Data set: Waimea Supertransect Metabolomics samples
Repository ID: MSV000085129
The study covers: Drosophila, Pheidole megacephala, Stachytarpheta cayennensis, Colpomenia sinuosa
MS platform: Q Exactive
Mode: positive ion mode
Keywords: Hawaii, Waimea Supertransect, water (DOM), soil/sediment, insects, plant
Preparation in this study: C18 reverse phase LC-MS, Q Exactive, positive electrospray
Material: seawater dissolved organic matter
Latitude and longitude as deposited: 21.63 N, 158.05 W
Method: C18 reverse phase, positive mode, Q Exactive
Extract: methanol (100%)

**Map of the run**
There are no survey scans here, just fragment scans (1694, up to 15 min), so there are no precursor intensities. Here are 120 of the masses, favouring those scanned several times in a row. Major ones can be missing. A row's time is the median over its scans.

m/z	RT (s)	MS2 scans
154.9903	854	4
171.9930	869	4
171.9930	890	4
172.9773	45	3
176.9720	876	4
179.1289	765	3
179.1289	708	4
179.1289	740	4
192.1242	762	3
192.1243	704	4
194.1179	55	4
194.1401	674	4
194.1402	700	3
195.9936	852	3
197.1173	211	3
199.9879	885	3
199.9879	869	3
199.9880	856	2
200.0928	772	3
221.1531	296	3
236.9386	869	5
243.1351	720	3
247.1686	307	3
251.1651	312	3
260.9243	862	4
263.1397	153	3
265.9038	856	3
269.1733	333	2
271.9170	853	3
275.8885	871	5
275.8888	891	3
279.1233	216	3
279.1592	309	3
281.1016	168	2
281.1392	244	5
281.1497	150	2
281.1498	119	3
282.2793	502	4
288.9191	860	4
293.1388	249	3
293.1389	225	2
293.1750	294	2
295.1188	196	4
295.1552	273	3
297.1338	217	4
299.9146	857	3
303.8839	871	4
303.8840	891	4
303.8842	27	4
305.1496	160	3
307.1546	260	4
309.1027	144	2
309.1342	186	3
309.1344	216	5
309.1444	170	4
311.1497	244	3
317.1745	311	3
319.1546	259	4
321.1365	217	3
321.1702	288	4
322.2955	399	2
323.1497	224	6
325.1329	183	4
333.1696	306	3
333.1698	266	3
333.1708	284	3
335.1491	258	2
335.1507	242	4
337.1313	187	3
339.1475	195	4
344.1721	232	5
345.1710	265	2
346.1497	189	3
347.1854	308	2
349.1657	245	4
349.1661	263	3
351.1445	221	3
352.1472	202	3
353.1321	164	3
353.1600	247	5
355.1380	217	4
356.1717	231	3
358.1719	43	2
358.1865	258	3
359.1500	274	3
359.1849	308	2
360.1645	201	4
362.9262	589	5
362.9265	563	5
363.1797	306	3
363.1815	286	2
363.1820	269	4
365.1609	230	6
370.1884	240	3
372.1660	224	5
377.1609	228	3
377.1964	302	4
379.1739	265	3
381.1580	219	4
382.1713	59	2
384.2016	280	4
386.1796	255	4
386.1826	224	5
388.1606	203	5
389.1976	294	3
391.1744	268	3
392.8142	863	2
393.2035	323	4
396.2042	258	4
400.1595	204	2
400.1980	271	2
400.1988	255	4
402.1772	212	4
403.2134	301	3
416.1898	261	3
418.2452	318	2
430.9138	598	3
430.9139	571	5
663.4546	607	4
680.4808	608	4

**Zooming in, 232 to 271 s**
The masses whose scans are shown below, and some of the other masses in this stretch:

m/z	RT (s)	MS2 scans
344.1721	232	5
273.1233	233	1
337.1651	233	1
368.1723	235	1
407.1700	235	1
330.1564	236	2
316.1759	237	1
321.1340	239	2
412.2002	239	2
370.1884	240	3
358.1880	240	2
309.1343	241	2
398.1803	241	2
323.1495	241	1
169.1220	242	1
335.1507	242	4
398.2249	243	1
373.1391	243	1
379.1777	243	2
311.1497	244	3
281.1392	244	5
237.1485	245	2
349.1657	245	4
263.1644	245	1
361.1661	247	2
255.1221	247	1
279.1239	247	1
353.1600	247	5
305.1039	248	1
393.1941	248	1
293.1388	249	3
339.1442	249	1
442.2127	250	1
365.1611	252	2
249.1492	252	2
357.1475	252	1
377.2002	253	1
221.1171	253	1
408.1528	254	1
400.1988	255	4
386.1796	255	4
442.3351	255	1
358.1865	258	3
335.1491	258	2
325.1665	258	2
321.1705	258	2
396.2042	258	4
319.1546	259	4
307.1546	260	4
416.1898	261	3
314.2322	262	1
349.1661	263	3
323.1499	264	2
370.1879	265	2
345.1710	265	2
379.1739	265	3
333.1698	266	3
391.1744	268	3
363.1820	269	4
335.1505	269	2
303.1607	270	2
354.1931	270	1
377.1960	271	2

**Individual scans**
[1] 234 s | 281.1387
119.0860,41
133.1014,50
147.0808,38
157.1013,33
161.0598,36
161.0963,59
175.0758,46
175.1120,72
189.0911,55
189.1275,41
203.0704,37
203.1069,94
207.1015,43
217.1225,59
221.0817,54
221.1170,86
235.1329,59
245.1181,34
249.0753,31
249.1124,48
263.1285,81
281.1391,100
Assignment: The ion is C15H21O5+.
Assigned peaks:
- 119.0860 C9H11+
- 133.1014 C10H13+
- 147.0808 C10H11O+
- 157.1013 C12H13+
- 161.0598 C10H9O2+
- 161.0963 C11H13O+
- 175.0758 C11H11O2+
- 175.1120 C12H15O+
- 189.0911 C12H13O2+ (C3H8O3 lost)
- 189.1275 C13H17O+ (C2H4O4 lost)
- 203.0704 C12H11O3+
- 203.1069 C13H15O2+ (C2H6O3 lost)
- 207.1015 C12H15O3+ (C3H6O2 lost)
- 217.1225 C14H17O2+ (CH2O2 + H2O lost)
- 221.0817 C12H13O4+ (C3H8O lost)
- 221.1170 C13H17O3+ (C2H4O2 lost)
- 235.1329 C14H19O3+ (CH2O2 lost)
- 245.1181 C15H17O3+ (2 H2O lost)
- 249.1124 C14H17O4+ (CH4O lost)
- 263.1285 C15H19O4+ (H2O lost)
- 281.1391 C15H21O5+ precursor

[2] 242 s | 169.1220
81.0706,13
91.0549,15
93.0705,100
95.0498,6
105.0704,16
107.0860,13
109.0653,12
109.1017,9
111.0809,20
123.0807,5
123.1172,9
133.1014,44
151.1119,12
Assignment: C10H17O2+; most likely C10H16O2 as [M+H]+. No structure assigned.
Assigned peaks:
- 81.0706 C6H9+ (C4H8O2 lost)
- 91.0549 C7H7+
- 93.0705 C7H9+ (C3H8O2 lost)
- 95.0498 C6H7O+ (C4H10O lost)
- 105.0704 C8H9+
- 107.0860 C8H11+ (C2H6O2 lost)
- 109.0653 C7H9O+ (C3H8O lost)
- 109.1017 C8H13+ (C2H4O2 lost)
- 111.0809 C7H11O+ (C3H6O lost)
- 123.0807 C8H11O+ (C2H6O lost)
- 123.1172 C9H15+ (CH2O2 lost)
- 133.1014 C10H13+ (2 H2O lost)
- 151.1119 C10H15O+ (H2O lost)

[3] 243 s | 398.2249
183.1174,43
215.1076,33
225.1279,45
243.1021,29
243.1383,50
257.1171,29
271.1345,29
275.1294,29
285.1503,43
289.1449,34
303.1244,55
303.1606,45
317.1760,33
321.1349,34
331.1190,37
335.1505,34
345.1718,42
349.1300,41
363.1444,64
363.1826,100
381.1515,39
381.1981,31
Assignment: Probably not a sample metabolite as such: calcium adduct ion, CaC14H38N4O4S+.

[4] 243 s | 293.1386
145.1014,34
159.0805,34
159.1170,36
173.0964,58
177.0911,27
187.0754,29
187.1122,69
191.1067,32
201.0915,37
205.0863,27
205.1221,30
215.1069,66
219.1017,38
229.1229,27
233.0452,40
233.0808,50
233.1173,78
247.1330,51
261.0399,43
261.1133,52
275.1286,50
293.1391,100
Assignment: The ion is C16H21O5+.
Assigned peaks:
- 145.1014 C11H13+
- 159.0805 C11H11O+
- 159.1170 C12H15+
- 173.0964 C12H13O+
- 177.0911 C11H13O2+
- 187.0754 C12H11O2+
- 187.1122 C13H15O+
- 191.1067 C12H15O2+
- 201.0915 C13H13O2+ (C3H8O3 lost)
- 205.0863 C12H13O3+ (C4H8O2 lost)
- 205.1221 C13H17O2+ (C3H4O3 lost)
- 215.1069 C14H15O2+ (C2H6O3 lost)
- 219.1017 C13H15O3+ (C3H6O2 lost)
- 229.1229 C15H17O2+ (CH2O2 + H2O lost)
- 233.0808 C13H13O4+ (C3H8O lost)
- 233.1173 C14H17O3+ (C2H4O2 lost)
- 247.1330 C15H19O3+ (CH2O2 lost)
- 261.1133 C15H17O4+ (CH4O lost)
- 275.1286 C16H19O4+ (H2O lost)
- 293.1391 C16H21O5+ precursor

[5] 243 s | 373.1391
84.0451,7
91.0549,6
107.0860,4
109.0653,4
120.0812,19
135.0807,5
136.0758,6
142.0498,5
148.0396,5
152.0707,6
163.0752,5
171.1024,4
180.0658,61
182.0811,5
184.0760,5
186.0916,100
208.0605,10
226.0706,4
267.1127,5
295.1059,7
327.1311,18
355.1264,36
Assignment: C19H21N2O6+; most likely C19H20N2O6 as [M+H]+. No structure assigned.
Assigned peaks:
- 84.0451 C4H6NO+
- 91.0549 C7H7+
- 107.0860 C8H11+
- 109.0653 C7H9O+
- 120.0812 C8H10N+
- 135.0807 C9H11O+
- 136.0758 C8H10NO+
- 142.0498 C6H8NO3+
- 148.0396 C8H6NO2+
- 152.0707 C8H10NO2+
- 163.0752 C10H11O2+
- 171.1024 C9H15O3+
- 180.0658 C9H10NO3+
- 182.0811 C9H12NO3+
- 184.0760 C12H10NO+
- 186.0916 C12H12NO+
- 208.0605 C10H10NO4+
- 267.1127 C16H15N2O2+

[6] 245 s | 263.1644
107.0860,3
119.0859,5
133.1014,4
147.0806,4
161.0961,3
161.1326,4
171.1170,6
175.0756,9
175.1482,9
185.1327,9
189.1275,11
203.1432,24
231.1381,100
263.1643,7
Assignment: The ion is C16H23O3+.
Assigned peaks:
- 119.0859 C9H11+
- 147.0806 C10H11O+
- 161.1326 C12H17+
- 171.1170 C13H15+ (C3H8O3 lost)
- 175.0756 C11H11O2+ (C5H12O lost)
- 175.1482 C13H19+ (C3H4O3 lost)
- 185.1327 C14H17+ (C2H6O3 lost)
- 189.1275 C13H17O+ (C3H6O2 lost)
- 203.1432 C14H19O+ (C2H4O2 lost)
- 231.1381 C15H19O2+ (CH4O lost)
- 263.1643 C16H23O3+ precursor

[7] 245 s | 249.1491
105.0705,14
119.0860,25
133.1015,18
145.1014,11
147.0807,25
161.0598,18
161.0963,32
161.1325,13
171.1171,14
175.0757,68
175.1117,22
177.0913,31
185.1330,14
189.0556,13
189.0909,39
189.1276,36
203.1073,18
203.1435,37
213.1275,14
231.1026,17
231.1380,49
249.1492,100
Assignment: The ion is C15H21O3+.
Assigned peaks:
- 105.0705 C8H9+
- 119.0860 C9H11+
- 133.1015 C10H13+
- 145.1014 C11H13+
- 147.0807 C10H11O+
- 161.0598 C10H9O2+ (C5H12O lost)
- 161.0963 C11H13O+ (C4H8O2 lost)
- 161.1325 C12H17+ (C3H4O3 lost)
- 171.1171 C13H15+ (C2H6O3 lost)
- 175.0757 C11H11O2+ (C4H10O lost)
- 175.1117 C12H15O+ (C3H6O2 lost)
- 177.0913 C11H13O2+ (C4H8O lost)
- 185.1330 C14H17+ (CH2O2 + H2O lost)
- 189.0909 C12H13O2+ (C3H8O lost)
- 189.1276 C13H17O+ (C2H4O2 lost)
- 203.1073 C13H15O2+ (C2H6O lost)
- 203.1435 C14H19O+ (CH2O2 lost)
- 213.1275 C15H17O+ (2 H2O lost)
- 231.1380 C15H19O2+ (H2O lost)
- 249.1492 C15H21O3+ precursor

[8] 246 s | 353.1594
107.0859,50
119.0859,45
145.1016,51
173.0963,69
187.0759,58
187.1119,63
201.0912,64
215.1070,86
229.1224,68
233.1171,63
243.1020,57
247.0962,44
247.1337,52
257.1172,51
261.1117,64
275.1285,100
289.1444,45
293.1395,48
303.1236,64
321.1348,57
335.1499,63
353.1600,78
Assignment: C18H25O7+; most likely C18H24O7 as [M+H]+. No structure assigned.
Assigned peaks:
- 107.0859 C8H11+
- 119.0859 C9H11+
- 145.1016 C11H13+
- 173.0963 C12H13O+
- 187.0759 C12H11O2+
- 187.1119 C13H15O+
- 201.0912 C13H13O2+
- 215.1070 C14H15O2+
- 229.1224 C15H17O2+
- 233.1171 C14H17O3+
- 243.1020 C15H15O3+
- 247.0962 C14H15O4+
- 247.1337 C15H19O3+
- 257.1172 C16H17O3+
- 275.1285 C16H19O4+ (C2H6O3 lost)
- 289.1444 C17H21O4+ (CH2O2 + H2O lost)
- 293.1395 C16H21O5+ (C2H4O2 lost)
- 303.1236 C17H19O5+
- 321.1348 C17H21O6+ (CH4O lost)
- 335.1499 C18H23O6+ (H2O lost)
- 353.1600 C18H25O7+ precursor

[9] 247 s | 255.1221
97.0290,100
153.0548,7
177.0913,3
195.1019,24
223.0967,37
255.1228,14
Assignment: The ion is C13H19O5+.
Assigned peaks:
- 97.0290 C5H5O2+
- 153.0548 C8H9O3+
- 195.1019 C11H15O3+ (C2H4O2 lost)
- 223.0967 C12H15O4+ (CH4O lost)
- 255.1228 C13H19O5+ precursor

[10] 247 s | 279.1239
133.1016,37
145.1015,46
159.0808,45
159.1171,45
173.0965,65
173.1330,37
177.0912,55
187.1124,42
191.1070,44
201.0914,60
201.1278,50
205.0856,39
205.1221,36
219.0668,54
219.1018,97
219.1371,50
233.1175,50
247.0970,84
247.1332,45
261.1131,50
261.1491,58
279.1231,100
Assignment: The ion is C15H19O5+.
Assigned peaks:
- 133.1016 C10H13+
- 145.1015 C11H13+
- 159.0808 C11H11O+
- 159.1171 C12H15+
- 173.0965 C12H13O+
- 173.1330 C13H17+
- 177.0912 C11H13O2+
- 187.1124 C13H15O+ (C2H4O4 lost)
- 191.1070 C12H15O2+ (C3H4O3 lost)
- 201.0914 C13H13O2+ (C2H6O3 lost)
- 201.1278 C14H17O+ (CH2O4 lost)
- 205.1221 C13H17O2+ (C2H2O3 lost)
- 219.0668 C12H11O4+ (C3H8O lost)
- 219.1018 C13H15O3+ (C2H4O2 lost)
- 233.1175 C14H17O3+ (CH2O2 lost)
- 247.0970 C14H15O4+ (CH4O lost)
- 261.1131 C15H17O4+ (H2O lost)
- 279.1231 C15H19O5+ precursor

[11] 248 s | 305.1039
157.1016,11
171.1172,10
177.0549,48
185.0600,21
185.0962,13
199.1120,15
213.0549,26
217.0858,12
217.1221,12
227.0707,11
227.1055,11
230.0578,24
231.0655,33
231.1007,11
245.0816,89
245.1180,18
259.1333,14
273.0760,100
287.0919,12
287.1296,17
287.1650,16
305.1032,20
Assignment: The ion is C16H17O6+.
Assigned peaks:
- 157.1016 C12H13+
- 171.1172 C13H15+
- 177.0549 C10H9O3+
- 185.0600 C12H9O2+
- 185.0962 C13H13O+
- 199.1120 C14H15O+
- 213.0549 C13H9O3+ (C3H8O3 lost)
- 217.0858 C13H13O3+ (C3H4O3 lost)
- 217.1221 C14H17O2+ (C2O4 lost)
- 227.0707 C14H11O3+ (C2H6O3 lost)
- 230.0578 C13H10O4+•
- 231.0655 C13H11O4+ (C3H6O2 lost)
- 245.0816 C14H13O4+ (C2H4O2 lost)
- 273.0760 C15H13O5+ (CH4O lost)
- 287.0919 C16H15O5+ (H2O lost)
- 305.1032 C16H17O6+ precursor

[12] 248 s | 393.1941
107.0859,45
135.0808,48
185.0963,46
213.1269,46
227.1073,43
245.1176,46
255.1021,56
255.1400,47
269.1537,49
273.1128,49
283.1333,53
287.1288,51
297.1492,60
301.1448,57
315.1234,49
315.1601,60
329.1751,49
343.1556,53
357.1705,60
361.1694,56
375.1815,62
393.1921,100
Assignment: C21H29O7+; most likely C21H28O7 as [M+H]+. No structure assigned.
Assigned peaks:
- 107.0859 C8H11+
- 135.0808 C9H11O+
- 185.0963 C13H13O+
- 227.1073 C15H15O2+
- 245.1176 C15H17O3+
- 255.1400 C17H19O2+
- 269.1537 C18H21O2+
- 273.1128 C16H17O4+
- 283.1333 C18H19O3+
- 287.1288 C17H19O4+
- 297.1492 C19H21O3+
- 301.1448 C18H21O4+ (C3H8O3 lost)
- 315.1234 C18H19O5+
- 315.1601 C19H23O4+ (C2H6O3 lost)
- 329.1751 C20H25O4+ (CH2O2 + H2O lost)
- 343.1556 C20H23O5+
- 357.1705 C21H25O5+ (2 H2O lost)
- 375.1815 C21H27O6+ (H2O lost)
- 393.1921 C21H29O7+ precursor

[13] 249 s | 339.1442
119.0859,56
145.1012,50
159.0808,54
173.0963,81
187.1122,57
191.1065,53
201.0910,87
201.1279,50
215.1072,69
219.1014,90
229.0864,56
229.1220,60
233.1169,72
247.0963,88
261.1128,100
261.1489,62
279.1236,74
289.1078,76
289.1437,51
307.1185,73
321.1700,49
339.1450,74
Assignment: The ion is C17H23O7+.
Assigned peaks:
- 119.0859 C9H11+
- 145.1012 C11H13+
- 159.0808 C11H11O+
- 173.0963 C12H13O+
- 187.1122 C13H15O+
- 191.1065 C12H15O2+
- 201.0910 C13H13O2+
- 201.1279 C14H17O+
- 215.1072 C14H15O2+
- 219.1014 C13H15O3+
- 229.0864 C14H13O3+
- 233.1169 C14H17O3+
- 247.0963 C14H15O4+ (C3H8O3 lost)
- 261.1128 C15H17O4+ (C2H6O3 lost)
- 261.1489 C16H21O3+ (CH2O4 lost)
- 279.1236 C15H19O5+ (C2H4O2 lost)
- 289.1078 C16H17O5+
- 307.1185 C16H19O6+ (CH4O lost)
- 339.1450 C17H23O7+ precursor

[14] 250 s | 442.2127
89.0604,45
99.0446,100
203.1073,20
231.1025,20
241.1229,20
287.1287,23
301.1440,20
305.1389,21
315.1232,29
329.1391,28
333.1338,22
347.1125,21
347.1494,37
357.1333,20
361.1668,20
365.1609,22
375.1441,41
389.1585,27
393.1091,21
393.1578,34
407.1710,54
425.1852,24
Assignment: Low-mass fragments fit 99.0446 C5H7O2+, 89.0604 C4H9O2+. Possible markers: 89.0604 (polyethylene glycol unit). No formula scored well. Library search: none.

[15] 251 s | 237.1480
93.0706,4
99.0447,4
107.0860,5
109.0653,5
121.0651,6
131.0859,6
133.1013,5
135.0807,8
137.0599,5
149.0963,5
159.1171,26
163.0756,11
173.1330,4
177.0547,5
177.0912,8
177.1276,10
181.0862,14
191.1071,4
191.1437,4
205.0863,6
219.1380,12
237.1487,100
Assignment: C14H21O3+; most likely C14H20O3 as [M+H]+. No structure assigned.
Assigned peaks:
- 93.0706 C7H9+
- 99.0447 C5H7O2+
- 107.0860 C8H11+
- 109.0653 C7H9O+
- 121.0651 C8H9O+
- 131.0859 C10H11+
- 133.1013 C10H13+
- 135.0807 C9H11O+
- 137.0599 C8H9O2+
- 149.0963 C10H13O+ (C4H8O2 lost)
- 159.1171 C12H15+ (C2H6O3 lost)
- 163.0756 C10H11O2+ (C4H10O lost)
- 173.1330 C13H17+ (CH2O2 + H2O lost)
- 177.0912 C11H13O2+ (C3H8O lost)
- 177.1276 C12H17O+ (C2H4O2 lost)
- 181.0862 C10H13O3+ (C4H8 lost)
- 191.1071 C12H15O2+ (C2H6O lost)
- 191.1437 C13H19O+ (CH2O2 lost)
- 219.1380 C14H19O2+ (H2O lost)
- 237.1487 C14H21O3+ precursor

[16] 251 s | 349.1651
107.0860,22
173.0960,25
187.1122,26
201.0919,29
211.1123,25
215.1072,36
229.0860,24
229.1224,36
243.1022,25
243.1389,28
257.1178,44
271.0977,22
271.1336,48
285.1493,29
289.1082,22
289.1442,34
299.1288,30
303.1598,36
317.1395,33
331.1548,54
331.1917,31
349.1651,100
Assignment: The ion is C19H25O6+.
Assigned peaks:
- 107.0860 C8H11+
- 173.0960 C12H13O+
- 187.1122 C13H15O+
- 201.0919 C13H13O2+
- 211.1123 C15H15O+
- 215.1072 C14H15O2+
- 229.0860 C14H13O3+
- 229.1224 C15H17O2+
- 243.1022 C15H15O3+
- 243.1389 C16H19O2+
- 257.1178 C16H17O3+ (C3H8O3 lost)
- 271.0977 C16H15O4+
- 271.1336 C17H19O3+ (C2H6O3 lost)
- 285.1493 C18H21O3+ (CH2O2 + H2O lost)
- 289.1082 C16H17O5+ (C3H8O lost)
- 289.1442 C17H21O4+ (C2H4O2 lost)
- 299.1288 C18H19O4+
- 303.1598 C18H23O4+ (CH2O2 lost)
- 317.1395 C18H21O5+ (CH4O lost)
- 331.1548 C19H23O5+ (H2O lost)
- 349.1651 C19H25O6+ precursor

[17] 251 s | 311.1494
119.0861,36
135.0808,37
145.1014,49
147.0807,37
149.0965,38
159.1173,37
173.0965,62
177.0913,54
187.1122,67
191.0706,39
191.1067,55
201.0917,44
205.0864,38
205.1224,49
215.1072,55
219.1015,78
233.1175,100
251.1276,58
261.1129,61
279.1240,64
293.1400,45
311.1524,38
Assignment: C16H23O6+; most likely C16H22O6 as [M+H]+. No structure assigned.
Assigned peaks:
- 119.0861 C9H11+
- 135.0808 C9H11O+
- 145.1014 C11H13+
- 147.0807 C10H11O+
- 149.0965 C10H13O+
- 159.1173 C12H15+
- 173.0965 C12H13O+
- 177.0913 C11H13O2+
- 187.1122 C13H15O+
- 191.0706 C11H11O3+
- 191.1067 C12H15O2+
- 201.0917 C13H13O2+
- 205.0864 C12H13O3+
- 205.1224 C13H17O2+
- 215.1072 C14H15O2+
- 219.1015 C13H15O3+ (C3H8O3 lost)
- 233.1175 C14H17O3+ (C2H6O3 lost)
- 251.1276 C14H19O4+ (C2H4O2 lost)
- 261.1129 C15H17O4+
- 279.1240 C15H19O5+ (CH4O lost)
- 293.1400 C16H21O5+ (H2O lost)
- 311.1524 C16H23O6+ precursor

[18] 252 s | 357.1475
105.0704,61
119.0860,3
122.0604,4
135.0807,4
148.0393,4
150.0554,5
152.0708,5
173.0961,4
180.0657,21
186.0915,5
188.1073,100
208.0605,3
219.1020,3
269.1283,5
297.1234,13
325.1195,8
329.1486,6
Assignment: Low-mass fragments fit 105.0704 C8H9+. Tentative formulas, best first: C16H25N2O5S+ 0.09. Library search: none.

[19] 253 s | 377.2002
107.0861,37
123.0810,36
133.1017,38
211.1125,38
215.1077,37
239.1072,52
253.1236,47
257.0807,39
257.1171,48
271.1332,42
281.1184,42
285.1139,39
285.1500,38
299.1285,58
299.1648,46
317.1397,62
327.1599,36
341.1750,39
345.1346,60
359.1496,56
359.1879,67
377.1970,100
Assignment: Tentative composition C17H30NO8+. The selected precursor is its M+1 isotope peak.

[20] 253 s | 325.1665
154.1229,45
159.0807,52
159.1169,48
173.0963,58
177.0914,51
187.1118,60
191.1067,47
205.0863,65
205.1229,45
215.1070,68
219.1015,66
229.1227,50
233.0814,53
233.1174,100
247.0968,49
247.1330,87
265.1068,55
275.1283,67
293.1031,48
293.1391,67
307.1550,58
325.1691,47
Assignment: C17H25O6+; most likely C17H24O6 as [M+H]+. No structure assigned.
Assigned peaks:
- 159.0807 C11H11O+
- 159.1169 C12H15+
- 173.0963 C12H13O+
- 177.0914 C11H13O2+
- 187.1118 C13H15O+
- 191.1067 C12H15O2+
- 205.0863 C12H13O3+
- 205.1229 C13H17O2+
- 215.1070 C14H15O2+
- 219.1015 C13H15O3+
- 229.1227 C15H17O2+
- 233.1174 C14H17O3+ (C3H8O3 lost)
- 247.0968 C14H15O4+
- 247.1330 C15H19O3+ (C2H6O3 lost)
- 265.1068 C14H17O5+ (C3H8O lost)
- 275.1283 C16H19O4+
- 293.1391 C16H21O5+ (CH4O lost)
- 307.1550 C17H23O5+ (H2O lost)
- 325.1691 C17H25O6+ precursor

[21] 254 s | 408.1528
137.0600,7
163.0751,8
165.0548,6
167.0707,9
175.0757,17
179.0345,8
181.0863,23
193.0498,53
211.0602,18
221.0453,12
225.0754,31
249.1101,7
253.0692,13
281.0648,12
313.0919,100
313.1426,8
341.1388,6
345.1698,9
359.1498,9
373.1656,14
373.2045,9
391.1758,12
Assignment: Tentative composition C16H26NO11+.
Assigned peaks:
- 137.0600 C8H9O2+
- 163.0751 C10H11O2+
- 165.0548 C9H9O3+
- 167.0707 C9H11O3+
- 175.0757 C11H11O2+
- 179.0345 C9H7O4+
- 181.0863 C10H13O3+
- 193.0498 C10H9O4+
- 211.0602 C10H11O5+
- 221.0453 C11H9O5+
- 313.0919 C14H17O8+

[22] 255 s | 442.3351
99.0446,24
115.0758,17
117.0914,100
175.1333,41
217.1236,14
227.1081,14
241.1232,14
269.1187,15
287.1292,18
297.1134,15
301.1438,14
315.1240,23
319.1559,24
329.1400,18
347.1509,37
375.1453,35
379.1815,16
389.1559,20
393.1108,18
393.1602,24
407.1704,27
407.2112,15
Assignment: Likely PPG (7), CC(O)COC(C)COC(C)COC(C)COC(C)COC(C)COC(C)CO or a close isomer (C21H44O8, [M+NH4]+). Much of the strong signal is not assigned to this ion.

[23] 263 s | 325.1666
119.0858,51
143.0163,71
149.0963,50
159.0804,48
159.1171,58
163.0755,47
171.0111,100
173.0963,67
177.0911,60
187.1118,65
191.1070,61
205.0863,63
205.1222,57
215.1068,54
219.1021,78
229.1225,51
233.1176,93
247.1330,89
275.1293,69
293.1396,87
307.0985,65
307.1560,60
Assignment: C17H25O6+; most likely C17H24O6 as [M+H]+. No structure assigned.
Assigned peaks:
- 119.0858 C9H11+
- 149.0963 C10H13O+
- 159.0804 C11H11O+
- 159.1171 C12H15+
- 163.0755 C10H11O2+
- 173.0963 C12H13O+
- 177.0911 C11H13O2+
- 187.1118 C13H15O+
- 191.1070 C12H15O2+
- 205.0863 C12H13O3+
- 205.1222 C13H17O2+
- 215.1068 C14H15O2+
- 219.1021 C13H15O3+
- 229.1225 C15H17O2+
- 233.1176 C14H17O3+ (C3H8O3 lost)
- 247.1330 C15H19O3+ (C2H6O3 lost)
- 275.1293 C16H19O4+
- 293.1396 C16H21O5+ (CH4O lost)
- 307.1560 C17H23O5+ (H2O lost)

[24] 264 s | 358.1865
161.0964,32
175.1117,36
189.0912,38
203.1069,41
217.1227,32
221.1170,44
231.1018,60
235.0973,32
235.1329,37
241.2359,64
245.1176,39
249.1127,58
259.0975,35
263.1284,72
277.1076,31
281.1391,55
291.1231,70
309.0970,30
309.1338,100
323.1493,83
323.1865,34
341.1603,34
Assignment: C17H28NO7+; most likely C17H24O7 as [M+NH4]+. No structure assigned.
Assigned peaks:
- 161.0964 C11H13O+
- 175.1117 C12H15O+
- 189.0912 C12H13O2+
- 217.1227 C14H17O2+
- 221.1170 C13H17O3+
- 231.1018 C14H15O3+
- 235.1329 C14H19O3+
- 245.1176 C15H17O3+
- 249.1127 C14H17O4+
- 259.0975 C15H15O4+
- 263.1284 C15H19O4+
- 277.1076 C15H17O5+
- 281.1391 C15H21O5+ (C2H7NO2 lost)
- 291.1231 C16H19O5+
- 309.1338 C16H21O6+
- 323.1493 C17H23O6+ (H2O + NH3 lost)
- 341.1603 C17H25O7+ (NH3 lost)

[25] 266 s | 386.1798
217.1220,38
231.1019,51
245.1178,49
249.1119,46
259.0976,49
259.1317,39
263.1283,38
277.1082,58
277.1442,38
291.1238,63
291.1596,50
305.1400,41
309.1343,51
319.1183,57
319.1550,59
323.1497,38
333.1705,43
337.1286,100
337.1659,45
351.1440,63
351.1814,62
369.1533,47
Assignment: C18H28NO8+; most likely C18H24O8 as [M+NH4]+. No structure assigned.
Assigned peaks:
- 217.1220 C14H17O2+
- 245.1178 C15H17O3+
- 249.1119 C14H17O4+
- 259.0976 C15H15O4+
- 263.1283 C15H19O4+
- 277.1082 C15H17O5+
- 277.1442 C16H21O4+
- 291.1238 C16H19O5+
- 291.1596 C17H23O4+ (CH5NO4 lost)
- 305.1400 C17H21O5+
- 309.1343 C16H21O6+ (C2H7NO2 lost)
- 319.1183 C17H19O6+
- 323.1497 C17H23O6+ (CH5NO2 lost)
- 337.1286 C17H21O7+
- 351.1440 C18H23O7+ (H2O + NH3 lost)

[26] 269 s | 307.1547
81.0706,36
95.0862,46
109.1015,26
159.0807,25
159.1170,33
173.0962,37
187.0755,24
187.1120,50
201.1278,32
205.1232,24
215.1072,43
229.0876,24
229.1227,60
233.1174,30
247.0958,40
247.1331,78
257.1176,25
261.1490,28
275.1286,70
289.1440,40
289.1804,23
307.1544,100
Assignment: The ion is C17H23O5+.
Assigned peaks:
- 81.0706 C6H9+
- 95.0862 C7H11+
- 109.1015 C8H13+
- 159.0807 C11H11O+
- 159.1170 C12H15+
- 173.0962 C12H13O+
- 187.0755 C12H11O2+
- 187.1120 C13H15O+
- 201.1278 C14H17O+
- 205.1232 C13H17O2+
- 215.1072 C14H15O2+ (C3H8O3 lost)
- 229.0876 C14H13O3+
- 229.1227 C15H17O2+ (C2H6O3 lost)
- 233.1174 C14H17O3+ (C3H6O2 lost)
- 247.1331 C15H19O3+ (C2H4O2 lost)
- 257.1176 C16H17O3+
- 261.1490 C16H21O3+ (CH2O2 lost)
- 275.1286 C16H19O4+ (CH4O lost)
- 289.1440 C17H21O4+ (H2O lost)
- 307.1544 C17H23O5+ precursor

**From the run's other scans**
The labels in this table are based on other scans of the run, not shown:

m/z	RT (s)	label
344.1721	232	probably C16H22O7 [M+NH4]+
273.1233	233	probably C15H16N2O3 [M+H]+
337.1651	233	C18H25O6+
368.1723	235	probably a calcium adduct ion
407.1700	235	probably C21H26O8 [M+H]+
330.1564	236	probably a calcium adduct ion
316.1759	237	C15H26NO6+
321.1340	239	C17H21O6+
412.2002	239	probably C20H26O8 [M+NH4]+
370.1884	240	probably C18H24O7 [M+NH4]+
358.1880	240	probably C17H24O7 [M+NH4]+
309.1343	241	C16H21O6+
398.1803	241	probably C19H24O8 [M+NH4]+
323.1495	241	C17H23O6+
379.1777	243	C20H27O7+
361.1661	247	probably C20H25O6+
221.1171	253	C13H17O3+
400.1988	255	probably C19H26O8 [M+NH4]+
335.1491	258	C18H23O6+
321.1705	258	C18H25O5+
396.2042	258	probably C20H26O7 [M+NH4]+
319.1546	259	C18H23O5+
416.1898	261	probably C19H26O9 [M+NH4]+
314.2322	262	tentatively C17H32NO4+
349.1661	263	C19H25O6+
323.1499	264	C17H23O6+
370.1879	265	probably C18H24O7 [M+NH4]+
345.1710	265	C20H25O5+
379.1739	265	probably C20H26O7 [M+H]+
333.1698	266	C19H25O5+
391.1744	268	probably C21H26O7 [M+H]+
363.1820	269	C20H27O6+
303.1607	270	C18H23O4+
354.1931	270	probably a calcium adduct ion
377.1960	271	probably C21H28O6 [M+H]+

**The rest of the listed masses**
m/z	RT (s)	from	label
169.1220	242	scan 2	probably C10H16O2 [M+H]+
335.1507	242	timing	probably [M+H-H2O]+ of the molecule that gives 370.1884 (C18H24O7)
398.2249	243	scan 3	probably a calcium adduct ion
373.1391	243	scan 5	probably C19H20N2O6 [M+H]+
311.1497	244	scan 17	probably C16H22O6 [M+H]+
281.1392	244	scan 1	C15H21O5+
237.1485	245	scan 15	probably C14H20O3 [M+H]+
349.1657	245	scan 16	C19H25O6+
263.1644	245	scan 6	C16H23O3+
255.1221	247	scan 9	C13H19O5+
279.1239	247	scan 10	C15H19O5+
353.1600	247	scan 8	probably C18H24O7 [M+H]+
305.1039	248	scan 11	C16H17O6+
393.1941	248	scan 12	probably C21H28O7 [M+H]+
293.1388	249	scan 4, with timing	probably [M+H-H2O]+ of the molecule that gives 311.1497 (C16H22O6)
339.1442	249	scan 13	C17H23O7+
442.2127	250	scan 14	unassigned
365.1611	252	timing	probably [M+H-H2O]+ of the molecule that gives 400.1988 (C19H26O8)
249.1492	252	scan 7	C15H21O3+
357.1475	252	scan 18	unassigned
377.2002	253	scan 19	perhaps an isotope peak of C17H30NO8+
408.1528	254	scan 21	tentatively C16H26NO11+
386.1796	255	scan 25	probably C18H24O8 [M+NH4]+
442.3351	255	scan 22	likely PPG (7) or an isomer, C21H44O8 [M+NH4]+ (the spectrum may be mixed), usually a lab contaminant
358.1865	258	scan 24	probably C17H24O7 [M+NH4]+
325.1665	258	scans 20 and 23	probably C17H24O6 [M+H]+
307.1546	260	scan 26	C17H23O5+
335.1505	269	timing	probably [M+H-H2O]+ of the molecule that gives 370.1879 (C18H24O7)

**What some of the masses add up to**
- At 240 s, 2 masses probably come from one molecule, C18H24O7: 370.1884 [M+NH4]+ and 335.1507 [M+H-H2O]+.
- At 244 s, 2 masses probably come from one molecule, C16H22O6: 311.1497 [M+H]+ and 293.1388 [M+H-H2O]+.
- At 255 s, 2 masses probably come from one molecule, C19H26O8: 400.1988 [M+NH4]+ and 365.1611 [M+H-H2O]+.
- At 265 s, 2 masses probably come from one molecule, C18H24O7: 370.1879 [M+NH4]+ and 335.1505 [M+H-H2O]+.